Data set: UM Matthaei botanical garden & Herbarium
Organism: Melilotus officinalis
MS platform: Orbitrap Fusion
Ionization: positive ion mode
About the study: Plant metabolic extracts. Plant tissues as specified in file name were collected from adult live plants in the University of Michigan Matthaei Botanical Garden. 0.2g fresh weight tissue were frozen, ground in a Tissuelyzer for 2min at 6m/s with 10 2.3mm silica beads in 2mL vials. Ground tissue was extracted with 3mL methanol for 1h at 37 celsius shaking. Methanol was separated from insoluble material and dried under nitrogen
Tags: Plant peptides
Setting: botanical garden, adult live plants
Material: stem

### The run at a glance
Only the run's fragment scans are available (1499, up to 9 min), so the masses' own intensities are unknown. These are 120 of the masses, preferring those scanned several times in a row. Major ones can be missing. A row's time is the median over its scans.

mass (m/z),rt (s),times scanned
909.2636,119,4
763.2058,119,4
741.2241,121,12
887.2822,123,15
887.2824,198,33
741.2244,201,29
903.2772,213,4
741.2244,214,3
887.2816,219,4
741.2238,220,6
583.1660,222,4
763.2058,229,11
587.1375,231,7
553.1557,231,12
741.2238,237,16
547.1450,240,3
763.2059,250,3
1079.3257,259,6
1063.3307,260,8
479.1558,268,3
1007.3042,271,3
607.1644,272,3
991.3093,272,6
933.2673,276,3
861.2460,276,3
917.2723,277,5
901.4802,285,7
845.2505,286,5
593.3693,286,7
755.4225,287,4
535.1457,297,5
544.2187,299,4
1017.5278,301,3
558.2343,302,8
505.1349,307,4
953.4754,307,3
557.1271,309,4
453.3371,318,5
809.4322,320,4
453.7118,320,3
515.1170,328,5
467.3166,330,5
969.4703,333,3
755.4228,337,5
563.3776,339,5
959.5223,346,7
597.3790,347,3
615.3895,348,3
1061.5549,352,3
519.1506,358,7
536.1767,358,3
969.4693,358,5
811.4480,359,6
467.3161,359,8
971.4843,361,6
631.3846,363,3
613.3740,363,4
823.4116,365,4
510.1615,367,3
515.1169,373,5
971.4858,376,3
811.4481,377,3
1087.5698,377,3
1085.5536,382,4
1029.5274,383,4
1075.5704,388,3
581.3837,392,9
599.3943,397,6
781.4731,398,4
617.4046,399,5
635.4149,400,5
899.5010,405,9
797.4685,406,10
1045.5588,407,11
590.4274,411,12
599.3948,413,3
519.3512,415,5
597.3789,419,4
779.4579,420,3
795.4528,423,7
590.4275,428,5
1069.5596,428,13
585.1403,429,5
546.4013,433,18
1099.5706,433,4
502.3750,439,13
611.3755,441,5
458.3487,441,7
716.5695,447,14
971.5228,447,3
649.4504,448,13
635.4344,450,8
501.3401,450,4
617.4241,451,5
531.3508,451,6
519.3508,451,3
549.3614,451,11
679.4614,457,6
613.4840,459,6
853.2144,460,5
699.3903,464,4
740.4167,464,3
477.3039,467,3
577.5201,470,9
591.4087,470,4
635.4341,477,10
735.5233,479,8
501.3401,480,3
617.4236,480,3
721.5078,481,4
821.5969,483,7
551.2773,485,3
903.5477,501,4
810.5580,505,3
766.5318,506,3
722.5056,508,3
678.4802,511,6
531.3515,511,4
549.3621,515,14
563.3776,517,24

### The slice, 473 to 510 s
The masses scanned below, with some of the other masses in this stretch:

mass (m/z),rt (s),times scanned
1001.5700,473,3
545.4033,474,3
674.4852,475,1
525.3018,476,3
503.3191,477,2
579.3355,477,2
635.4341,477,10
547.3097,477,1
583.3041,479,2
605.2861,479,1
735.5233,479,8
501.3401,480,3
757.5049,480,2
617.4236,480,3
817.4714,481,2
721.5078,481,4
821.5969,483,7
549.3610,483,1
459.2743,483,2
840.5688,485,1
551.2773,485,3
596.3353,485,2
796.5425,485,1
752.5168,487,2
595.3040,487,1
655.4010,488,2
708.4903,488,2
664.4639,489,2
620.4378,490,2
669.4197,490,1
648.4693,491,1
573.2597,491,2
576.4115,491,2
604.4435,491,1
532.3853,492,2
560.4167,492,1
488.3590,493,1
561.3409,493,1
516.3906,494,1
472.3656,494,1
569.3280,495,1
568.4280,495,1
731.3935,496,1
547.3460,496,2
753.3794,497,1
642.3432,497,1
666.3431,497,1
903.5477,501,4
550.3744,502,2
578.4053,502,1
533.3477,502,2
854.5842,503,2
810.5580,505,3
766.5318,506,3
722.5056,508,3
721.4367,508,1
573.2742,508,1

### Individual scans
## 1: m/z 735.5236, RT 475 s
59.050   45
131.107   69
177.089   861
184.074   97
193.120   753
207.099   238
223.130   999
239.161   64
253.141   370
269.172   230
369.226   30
Tentative composition C37H76NaO12+. Another ion of the same compound would help confirm this. Confidence 0.70.
Peak assignments: 59.050: C3H7O+; 131.107: C7H15O2+; 239.161: C12H24NaO3+; 269.172: C13H26NaO4+

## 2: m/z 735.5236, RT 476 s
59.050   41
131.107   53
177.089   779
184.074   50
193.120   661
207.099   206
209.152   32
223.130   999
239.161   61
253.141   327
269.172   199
Tentative composition C37H76NaO12+. Another ion of the same compound would help confirm this. Confidence 0.56.
Peak assignments: 59.050: C3H7O+; 131.107: C7H15O2+; 239.161: C12H24NaO3+; 269.172: C13H26NaO4+

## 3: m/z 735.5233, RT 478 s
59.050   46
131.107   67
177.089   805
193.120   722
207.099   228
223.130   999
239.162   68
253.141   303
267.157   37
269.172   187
Tentative composition C37H76NaO12+. Another ion of the same compound would help confirm this. Confidence 0.64.
Peak assignments: 59.050: C3H7O+; 131.107: C7H15O2+; 239.162: C12H24NaO3+; 269.172: C13H26NaO4+

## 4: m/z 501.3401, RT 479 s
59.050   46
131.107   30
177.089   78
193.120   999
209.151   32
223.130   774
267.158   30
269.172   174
Formula candidates: C25H50NaO8+, score 0.22. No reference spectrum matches.

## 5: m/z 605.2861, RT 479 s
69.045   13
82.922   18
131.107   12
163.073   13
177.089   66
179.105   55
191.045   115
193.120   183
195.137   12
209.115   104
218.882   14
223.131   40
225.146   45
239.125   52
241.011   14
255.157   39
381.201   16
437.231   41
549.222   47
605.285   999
Likely formula C30H47O9P ([M+Na]+, ion C30H47NaO9P+). Another ion of the same compound would help confirm this. Confidence 0.83.
Peak assignments: 131.107: C7H15O2+; 163.073: C8H12NaO2+; 177.089: C9H14NaO2+; 179.105: C9H16NaO2+; 191.045: C5H13NaO4P+; 193.120: C10H18NaO2+; 195.137: C10H20NaO2+; 209.115: C10H18NaO3+; 223.131: C11H20NaO3+; 225.146: C11H22NaO3+; 239.125: C11H20NaO4+; 255.157: C12H24NaO4+; 381.201: C15H35NaO7P+; 549.222: C26H39NaO9P+ (loss of C4H8); 605.285: C30H47NaO9P+ (precursor)

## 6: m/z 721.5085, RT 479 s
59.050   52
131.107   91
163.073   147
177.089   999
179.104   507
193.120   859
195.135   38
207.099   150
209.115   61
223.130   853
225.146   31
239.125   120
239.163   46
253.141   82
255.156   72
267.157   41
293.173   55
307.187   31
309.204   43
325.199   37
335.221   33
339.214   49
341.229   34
Tentative composition C36H74NaO12+. Another ion of the same compound would help confirm this. Confidence 0.64.
Peak assignments: 59.050: C3H7O+; 131.107: C7H15O2+; 239.163: C12H24NaO3+; 255.156: C12H24NaO4+

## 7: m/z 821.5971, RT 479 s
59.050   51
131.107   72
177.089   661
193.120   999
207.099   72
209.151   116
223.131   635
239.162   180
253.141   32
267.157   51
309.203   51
By mass alone: 131.107 C7H15O2+, 59.050 C3H7O+. No confident formula. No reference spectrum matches.

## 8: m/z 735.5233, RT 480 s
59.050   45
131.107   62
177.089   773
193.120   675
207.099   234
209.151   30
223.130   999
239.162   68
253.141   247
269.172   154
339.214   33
Tentative composition C37H76NaO12+. Another ion of the same compound would help confirm this. Confidence 0.57.
Peak assignments: 59.050: C3H7O+; 131.107: C7H15O2+; 239.162: C12H24NaO3+; 269.172: C13H26NaO4+

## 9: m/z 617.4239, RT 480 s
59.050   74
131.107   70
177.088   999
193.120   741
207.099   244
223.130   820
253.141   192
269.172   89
Tentative composition C40H57O5+. A better scan would help confirm this. Some main peaks are unassigned, so the spectrum may be mixed.

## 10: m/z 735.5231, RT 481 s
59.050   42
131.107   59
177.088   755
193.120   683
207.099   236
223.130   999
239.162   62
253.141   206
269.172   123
Tentative composition C37H76NaO12+. Another ion of the same compound would help confirm this. Confidence 0.62.
Peak assignments: 59.050: C3H7O+; 131.107: C7H15O2+; 239.162: C12H24NaO3+; 269.172: C13H26NaO4+

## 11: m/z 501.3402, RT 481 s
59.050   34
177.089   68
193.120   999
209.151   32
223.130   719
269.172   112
Formula candidates: C25H50NaO8+, score 0.23. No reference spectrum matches.

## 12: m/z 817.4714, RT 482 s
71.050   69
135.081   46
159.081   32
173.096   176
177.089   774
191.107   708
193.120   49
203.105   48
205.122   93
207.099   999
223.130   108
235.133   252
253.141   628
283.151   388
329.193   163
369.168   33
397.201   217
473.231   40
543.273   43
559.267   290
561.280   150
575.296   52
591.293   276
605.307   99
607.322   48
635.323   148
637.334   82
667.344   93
Tentative composition C40H74KO14+. Another ion of the same compound would help confirm this. Some main peaks are unassigned, so the spectrum may be mixed.

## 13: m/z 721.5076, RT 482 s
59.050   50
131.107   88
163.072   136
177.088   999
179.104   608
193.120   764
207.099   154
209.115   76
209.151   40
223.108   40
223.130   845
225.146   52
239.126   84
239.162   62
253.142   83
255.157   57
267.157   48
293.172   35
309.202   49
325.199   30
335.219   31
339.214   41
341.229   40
Tentative composition C36H74NaO12+. Another ion of the same compound would help confirm this. Confidence 0.66.
Peak assignments: 59.050: C3H7O+; 131.107: C7H15O2+; 209.151: C11H22NaO2+; 225.146: C11H22NaO3+; 239.162: C12H24NaO3+; 255.157: C12H24NaO4+; 341.229: C17H34NaO5+

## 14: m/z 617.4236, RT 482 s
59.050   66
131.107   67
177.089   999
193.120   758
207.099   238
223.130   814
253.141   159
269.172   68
By mass alone: 131.107 C7H15O2+, 59.050 C3H7O+. No confident formula. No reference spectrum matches.

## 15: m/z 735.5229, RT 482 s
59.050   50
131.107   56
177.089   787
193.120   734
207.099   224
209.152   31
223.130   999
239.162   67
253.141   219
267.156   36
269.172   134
Likely formula C37H76O12 ([M+Na]+, ion C37H76NaO12+). Another ion of the same compound would help confirm this. Confidence 0.70.
Peak assignments: 59.050: C3H7O+; 131.107: C7H15O2+; 239.162: C12H24NaO3+; 269.172: C13H26NaO4+

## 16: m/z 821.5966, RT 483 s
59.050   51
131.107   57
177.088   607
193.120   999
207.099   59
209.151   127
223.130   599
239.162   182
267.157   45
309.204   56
By mass alone: 131.107 C7H15O2+, 59.050 C3H7O+. No confident formula. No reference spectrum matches.

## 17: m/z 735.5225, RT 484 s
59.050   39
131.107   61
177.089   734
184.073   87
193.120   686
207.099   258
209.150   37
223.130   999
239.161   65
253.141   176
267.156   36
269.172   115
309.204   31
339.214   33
By mass alone: 131.107 C7H15O2+. Formula candidates: C37H76NaO12+, score 0.27. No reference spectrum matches.

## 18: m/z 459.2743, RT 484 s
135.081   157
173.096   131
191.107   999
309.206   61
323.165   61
[M+H]+ of C27H38O6, probably CCCCOCCOCC(O)COc1ccc(C(C)(C)c2ccc(OCC3CO3)cc2)cc1. Confidence 0.71.
Peak assignments: 135.081: C9H11O+; 173.096: C12H13O+; 191.107: C12H15O2+ (piece *C(C)(C)c1ccc(OCC2CO2)cc1); 309.206: C18H29O4+ (piece *C(C)(C)c1ccc(OCC(O)COCCOCCCC)cc1)
Candidates for C27H38O6 [M+H]+, with the chance of each: CCCCOCCOCC(O)COc1ccc(C(C)(C)c2ccc(OCC3CO3)cc2)cc1 (0.71); something else (0.29)

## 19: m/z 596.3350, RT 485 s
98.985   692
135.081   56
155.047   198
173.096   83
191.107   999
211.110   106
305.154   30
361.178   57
Likely formula C31H47O8P ([M+NH4]+, ion C31H51NO8P+). Confidence 0.75.
Peak assignments: 98.985: H4O4P+; 135.081: C9H11O+; 155.047: C4H12O4P+; 173.096: C12H13O+; 191.107: C12H15O2+; 211.110: C8H20O4P+; 361.178: C17H30O6P+

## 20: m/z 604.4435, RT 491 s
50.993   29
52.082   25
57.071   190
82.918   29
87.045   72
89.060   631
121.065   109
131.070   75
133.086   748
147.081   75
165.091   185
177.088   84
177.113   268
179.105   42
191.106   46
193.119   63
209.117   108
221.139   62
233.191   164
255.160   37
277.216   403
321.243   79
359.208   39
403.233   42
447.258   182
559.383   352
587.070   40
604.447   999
By mass alone: 133.086 C6H13O3+, 121.065 C8H9O+, 89.060 C4H9O2+, 87.045 C4H7O2+, 57.071 C4H9+. Formula candidates: C32H62NO9+, score 0.35. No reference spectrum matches.

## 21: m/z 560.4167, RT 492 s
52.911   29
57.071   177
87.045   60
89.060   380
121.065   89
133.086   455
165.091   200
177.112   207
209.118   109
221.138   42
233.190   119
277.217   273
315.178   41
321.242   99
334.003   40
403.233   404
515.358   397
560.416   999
[M+NH4]+ of C30H54O8; best candidate, uncertain: CCOCCOCCOCCOCCOCCOCCOCCOc1ccc(C(C)(C)CC(C)(C)C)cc1. Confidence 0.55.
Peak assignments: 57.071: C4H9+; 87.045: C4H7O2+; 121.065: C8H9O+; 165.091: C10H13O2+; 209.118: C12H17O3+; 233.190: C16H25O+; 277.217: C18H29O2+; 403.233: C20H35O8+; 515.358: C28H51O8+ (loss of C2H7N); 560.416: C30H58NO8+ (precursor)
Candidates for C30H54O8 [M+NH4]+, with the chance of each: CCOCCOCCOCCOCCOCCOCCOCCOc1ccc(C(C)(C)CC(C)(C)C)cc1 (0.55); something else (0.45)

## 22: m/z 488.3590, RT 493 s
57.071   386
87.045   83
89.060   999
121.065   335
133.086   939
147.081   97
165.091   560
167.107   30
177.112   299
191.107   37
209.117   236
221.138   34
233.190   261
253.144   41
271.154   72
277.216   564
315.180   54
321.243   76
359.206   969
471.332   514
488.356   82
[M+NH4]+ of C26H46O7, probably CC(C)(C)CC(C)(C)c1ccc(OCCOCCOCCOCCOCCOCCO)cc1. Confidence 0.78. Likely class: Benzene and substituted derivatives.
Peak assignments: 57.071: C4H9+ (piece *C(C)(C)C); 87.045: C4H7O2+; 121.065: C8H9O+; 147.081: C10H11O+; 165.091: C10H13O2+; 209.117: C12H17O3+; 233.190: C16H25O+ (piece *CCOc1ccc(C(C)(C)CC(C)(C)C)cc1); 253.144: C14H21O4+; 271.154: C14H23O5+; 315.180: C16H27O6+; 359.206: C18H31O7+ (piece *c1ccc(OCCOCCOCCOCCOCCOCCO)cc1); 471.332: C26H47O7+ (loss of NH3); 488.356: C26H50NO7+ (precursor)
Candidates for C26H46O7 [M+NH4]+, with the chance of each: CC(C)(C)CC(C)(C)c1ccc(OCCOCCOCCOCCOCCOCCO)cc1 (0.78); something else (0.22)

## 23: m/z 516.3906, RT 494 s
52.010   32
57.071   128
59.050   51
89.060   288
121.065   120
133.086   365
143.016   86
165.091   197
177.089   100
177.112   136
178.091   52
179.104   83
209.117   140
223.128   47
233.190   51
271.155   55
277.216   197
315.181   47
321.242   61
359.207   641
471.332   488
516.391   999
Likely formula C28H50O7 ([M+NH4]+, ion C28H54NO7+). Confidence 0.90.
Peak assignments: 57.071: C4H9+; 59.050: C3H7O+; 121.065: C8H9O+; 165.091: C10H13O2+; 209.117: C12H17O3+; 233.190: C16H25O+; 271.155: C14H23O5+; 277.216: C18H29O2+; 315.181: C16H27O6+; 359.207: C18H31O7+; 471.332: C26H47O7+ (loss of C2H7N); 516.391: C28H54NO7+ (precursor)

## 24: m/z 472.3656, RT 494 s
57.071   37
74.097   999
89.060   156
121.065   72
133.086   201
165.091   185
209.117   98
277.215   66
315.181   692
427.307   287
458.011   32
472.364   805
Tentative composition C26H50NO6+. Confidence 0.59.
Peak assignments: 121.065: C8H9O+; 165.091: C10H13O2+; 209.117: C12H17O3+; 315.181: C16H27O6+; 427.307: C24H43O6+ (loss of C2H7N); 472.364: C26H50NO6+ (precursor)

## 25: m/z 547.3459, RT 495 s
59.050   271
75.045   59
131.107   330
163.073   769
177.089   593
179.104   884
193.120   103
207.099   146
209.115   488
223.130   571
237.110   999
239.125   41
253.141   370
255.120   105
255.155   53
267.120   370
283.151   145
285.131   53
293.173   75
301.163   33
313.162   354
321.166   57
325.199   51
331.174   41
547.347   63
By mass alone: 131.107 C7H15O2+, 75.045 C3H7O2+, 59.050 C3H7O+. No confident formula. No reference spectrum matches.

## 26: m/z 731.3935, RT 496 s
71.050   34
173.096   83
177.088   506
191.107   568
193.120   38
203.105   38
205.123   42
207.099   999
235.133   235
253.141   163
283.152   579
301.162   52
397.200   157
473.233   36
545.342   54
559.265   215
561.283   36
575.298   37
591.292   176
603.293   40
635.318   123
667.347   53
Tentative composition C38H60NaO12+. A better scan would help confirm this. Confidence 0.71.
Peak assignments: 173.096: C12H13O+; 177.088: C9H14NaO2+; 191.107: C12H15O2+; 205.123: C13H17O2+; 207.099: C10H16NaO3+; 235.133: C14H19O3+; 253.141: C12H22NaO4+; 283.152: C13H24NaO5+; 301.162: C13H26NaO6+

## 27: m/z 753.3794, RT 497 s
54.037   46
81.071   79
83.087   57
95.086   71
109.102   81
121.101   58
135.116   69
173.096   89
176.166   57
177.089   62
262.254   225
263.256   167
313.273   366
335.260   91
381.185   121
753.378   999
By mass alone: 135.116 C10H15+, 121.101 C9H13+, 109.102 C8H13+, 95.086 C7H11+, 81.071 C6H9+. No confident formula. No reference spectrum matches.

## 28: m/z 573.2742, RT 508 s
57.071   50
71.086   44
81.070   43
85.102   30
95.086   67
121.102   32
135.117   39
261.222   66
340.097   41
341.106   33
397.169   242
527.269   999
Precursor loses CH2O2 to 527.269. By mass alone: 95.086 C7H11+, 57.071 C4H9+. Formula candidates: C37H37N2O4+, score 0.43; C28H45O10S+, score 0.09. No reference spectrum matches.

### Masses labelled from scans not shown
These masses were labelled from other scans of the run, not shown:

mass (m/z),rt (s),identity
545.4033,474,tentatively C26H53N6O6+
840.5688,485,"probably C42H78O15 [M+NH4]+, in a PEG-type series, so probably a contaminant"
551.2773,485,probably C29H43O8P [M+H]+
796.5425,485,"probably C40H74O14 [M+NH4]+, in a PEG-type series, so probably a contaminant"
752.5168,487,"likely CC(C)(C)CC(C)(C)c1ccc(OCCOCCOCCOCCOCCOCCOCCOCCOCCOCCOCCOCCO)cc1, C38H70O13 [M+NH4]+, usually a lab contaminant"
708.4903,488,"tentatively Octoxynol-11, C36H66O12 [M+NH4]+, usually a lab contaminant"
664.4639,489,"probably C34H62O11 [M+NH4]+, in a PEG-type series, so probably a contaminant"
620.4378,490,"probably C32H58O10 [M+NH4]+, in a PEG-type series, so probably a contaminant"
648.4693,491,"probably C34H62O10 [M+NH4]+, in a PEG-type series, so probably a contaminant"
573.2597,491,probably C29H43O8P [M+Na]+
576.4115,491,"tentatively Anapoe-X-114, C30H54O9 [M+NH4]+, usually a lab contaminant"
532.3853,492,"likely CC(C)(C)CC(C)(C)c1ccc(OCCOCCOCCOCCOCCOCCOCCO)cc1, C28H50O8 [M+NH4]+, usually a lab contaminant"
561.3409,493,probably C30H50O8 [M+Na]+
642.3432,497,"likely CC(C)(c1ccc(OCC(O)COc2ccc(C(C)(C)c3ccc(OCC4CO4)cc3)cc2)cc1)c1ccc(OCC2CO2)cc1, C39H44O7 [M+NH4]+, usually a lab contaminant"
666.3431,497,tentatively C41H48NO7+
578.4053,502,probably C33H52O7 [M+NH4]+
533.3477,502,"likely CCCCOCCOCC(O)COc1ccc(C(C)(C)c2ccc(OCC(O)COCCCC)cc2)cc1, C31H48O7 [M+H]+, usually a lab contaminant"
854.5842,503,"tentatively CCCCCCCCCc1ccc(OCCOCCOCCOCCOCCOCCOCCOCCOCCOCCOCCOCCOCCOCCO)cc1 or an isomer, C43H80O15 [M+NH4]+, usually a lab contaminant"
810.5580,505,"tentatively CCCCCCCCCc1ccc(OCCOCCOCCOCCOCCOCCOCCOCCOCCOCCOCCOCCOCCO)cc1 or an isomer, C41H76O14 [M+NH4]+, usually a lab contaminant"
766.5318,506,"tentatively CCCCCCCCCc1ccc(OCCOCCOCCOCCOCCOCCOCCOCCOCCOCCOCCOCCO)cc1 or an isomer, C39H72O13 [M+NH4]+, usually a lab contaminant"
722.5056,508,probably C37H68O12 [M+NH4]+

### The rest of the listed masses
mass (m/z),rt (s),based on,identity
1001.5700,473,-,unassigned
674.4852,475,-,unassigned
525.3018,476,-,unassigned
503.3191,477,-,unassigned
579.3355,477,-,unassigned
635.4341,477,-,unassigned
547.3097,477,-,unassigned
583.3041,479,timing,probably [M+H]+ of the molecule that gives 605.2861 (C30H47O9P)
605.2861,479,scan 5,probably C30H47O9P [M+Na]+
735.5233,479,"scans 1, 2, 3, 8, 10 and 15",probably C37H76O12 [M+Na]+
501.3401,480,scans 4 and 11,unassigned
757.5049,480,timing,probably [M+2Na-H]+ of the molecule that gives 735.5233 (C37H76O12)
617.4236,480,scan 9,tentatively C40H57O5+ (the spectrum may be mixed)
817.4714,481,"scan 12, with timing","probably [M+K]+ of the molecule that gives 796.5425 (C40H74O14), in a PEG-type series, so probably a contaminant"
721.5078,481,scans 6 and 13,tentatively C36H74NaO12+
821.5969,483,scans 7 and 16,unassigned
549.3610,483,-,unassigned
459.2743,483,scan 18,"likely CCCCOCCOCC(O)COc1ccc(C(C)(C)c2ccc(OCC3CO3)cc2)cc1, C27H38O6 [M+H]+, usually a lab contaminant"
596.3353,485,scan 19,probably C31H47O8P [M+NH4]+
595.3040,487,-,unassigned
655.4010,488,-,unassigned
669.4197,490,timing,"probably [M+Na]+ of the molecule that gives 664.4639 (C34H62O11), in a PEG-type series, so probably a contaminant"
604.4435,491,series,"likely an ethoxylated polymer, in a series 44.026 Da apart in neutral mass"
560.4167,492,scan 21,"tentatively CCOCCOCCOCCOCCOCCOCCOCCOc1ccc(C(C)(C)CC(C)(C)C)cc1, C30H54O8 [M+NH4]+, usually a lab contaminant"
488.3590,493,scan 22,"likely CC(C)(C)CC(C)(C)c1ccc(OCCOCCOCCOCCOCCOCCO)cc1, C26H46O7 [M+NH4]+, usually a lab contaminant"
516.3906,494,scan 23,"probably C28H50O7 [M+NH4]+, in a PEG-type series, so probably a contaminant"
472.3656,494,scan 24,"tentatively C26H50NO6+, in a PEG-type series, so probably a contaminant"
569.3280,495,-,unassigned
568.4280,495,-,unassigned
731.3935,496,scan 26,tentatively C38H60NaO12+
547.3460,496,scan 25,unassigned
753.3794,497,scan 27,unassigned
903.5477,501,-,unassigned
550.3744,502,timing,"probably [M+NH4]+ of the molecule that gives 533.3477 (C31H48O7), usually a lab contaminant"
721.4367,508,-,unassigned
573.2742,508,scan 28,unassigned

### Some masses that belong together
- At 479 s, 2 masses probably come from one molecule, C30H47O9P: 605.2861 [M+Na]+ and 583.3041 [M+H]+.
- At 479 s, 2 masses probably come from one molecule, C37H76O12: 735.5233 [M+Na]+ and 757.5049 [M+2Na-H]+.
- At 485 s, 2 masses probably come from one molecule, C40H74O14, in a PEG-type series, so probably a contaminant: 796.5425 [M+NH4]+ and 817.4714 [M+K]+.
- At 489 s, 2 masses probably come from one molecule, C34H62O11, in a PEG-type series, so probably a contaminant: 664.4639 [M+NH4]+ and 669.4197 [M+Na]+.
- At 502 s, 2 masses probably come from one molecule, likely CCCCOCCOCC(O)COc1ccc(C(C)(C)c2ccc(OCC(O)COCCCC)cc2)cc1 (C31H48O7), usually a lab contaminant: 533.3477 [M+H]+ and 550.3744 [M+NH4]+.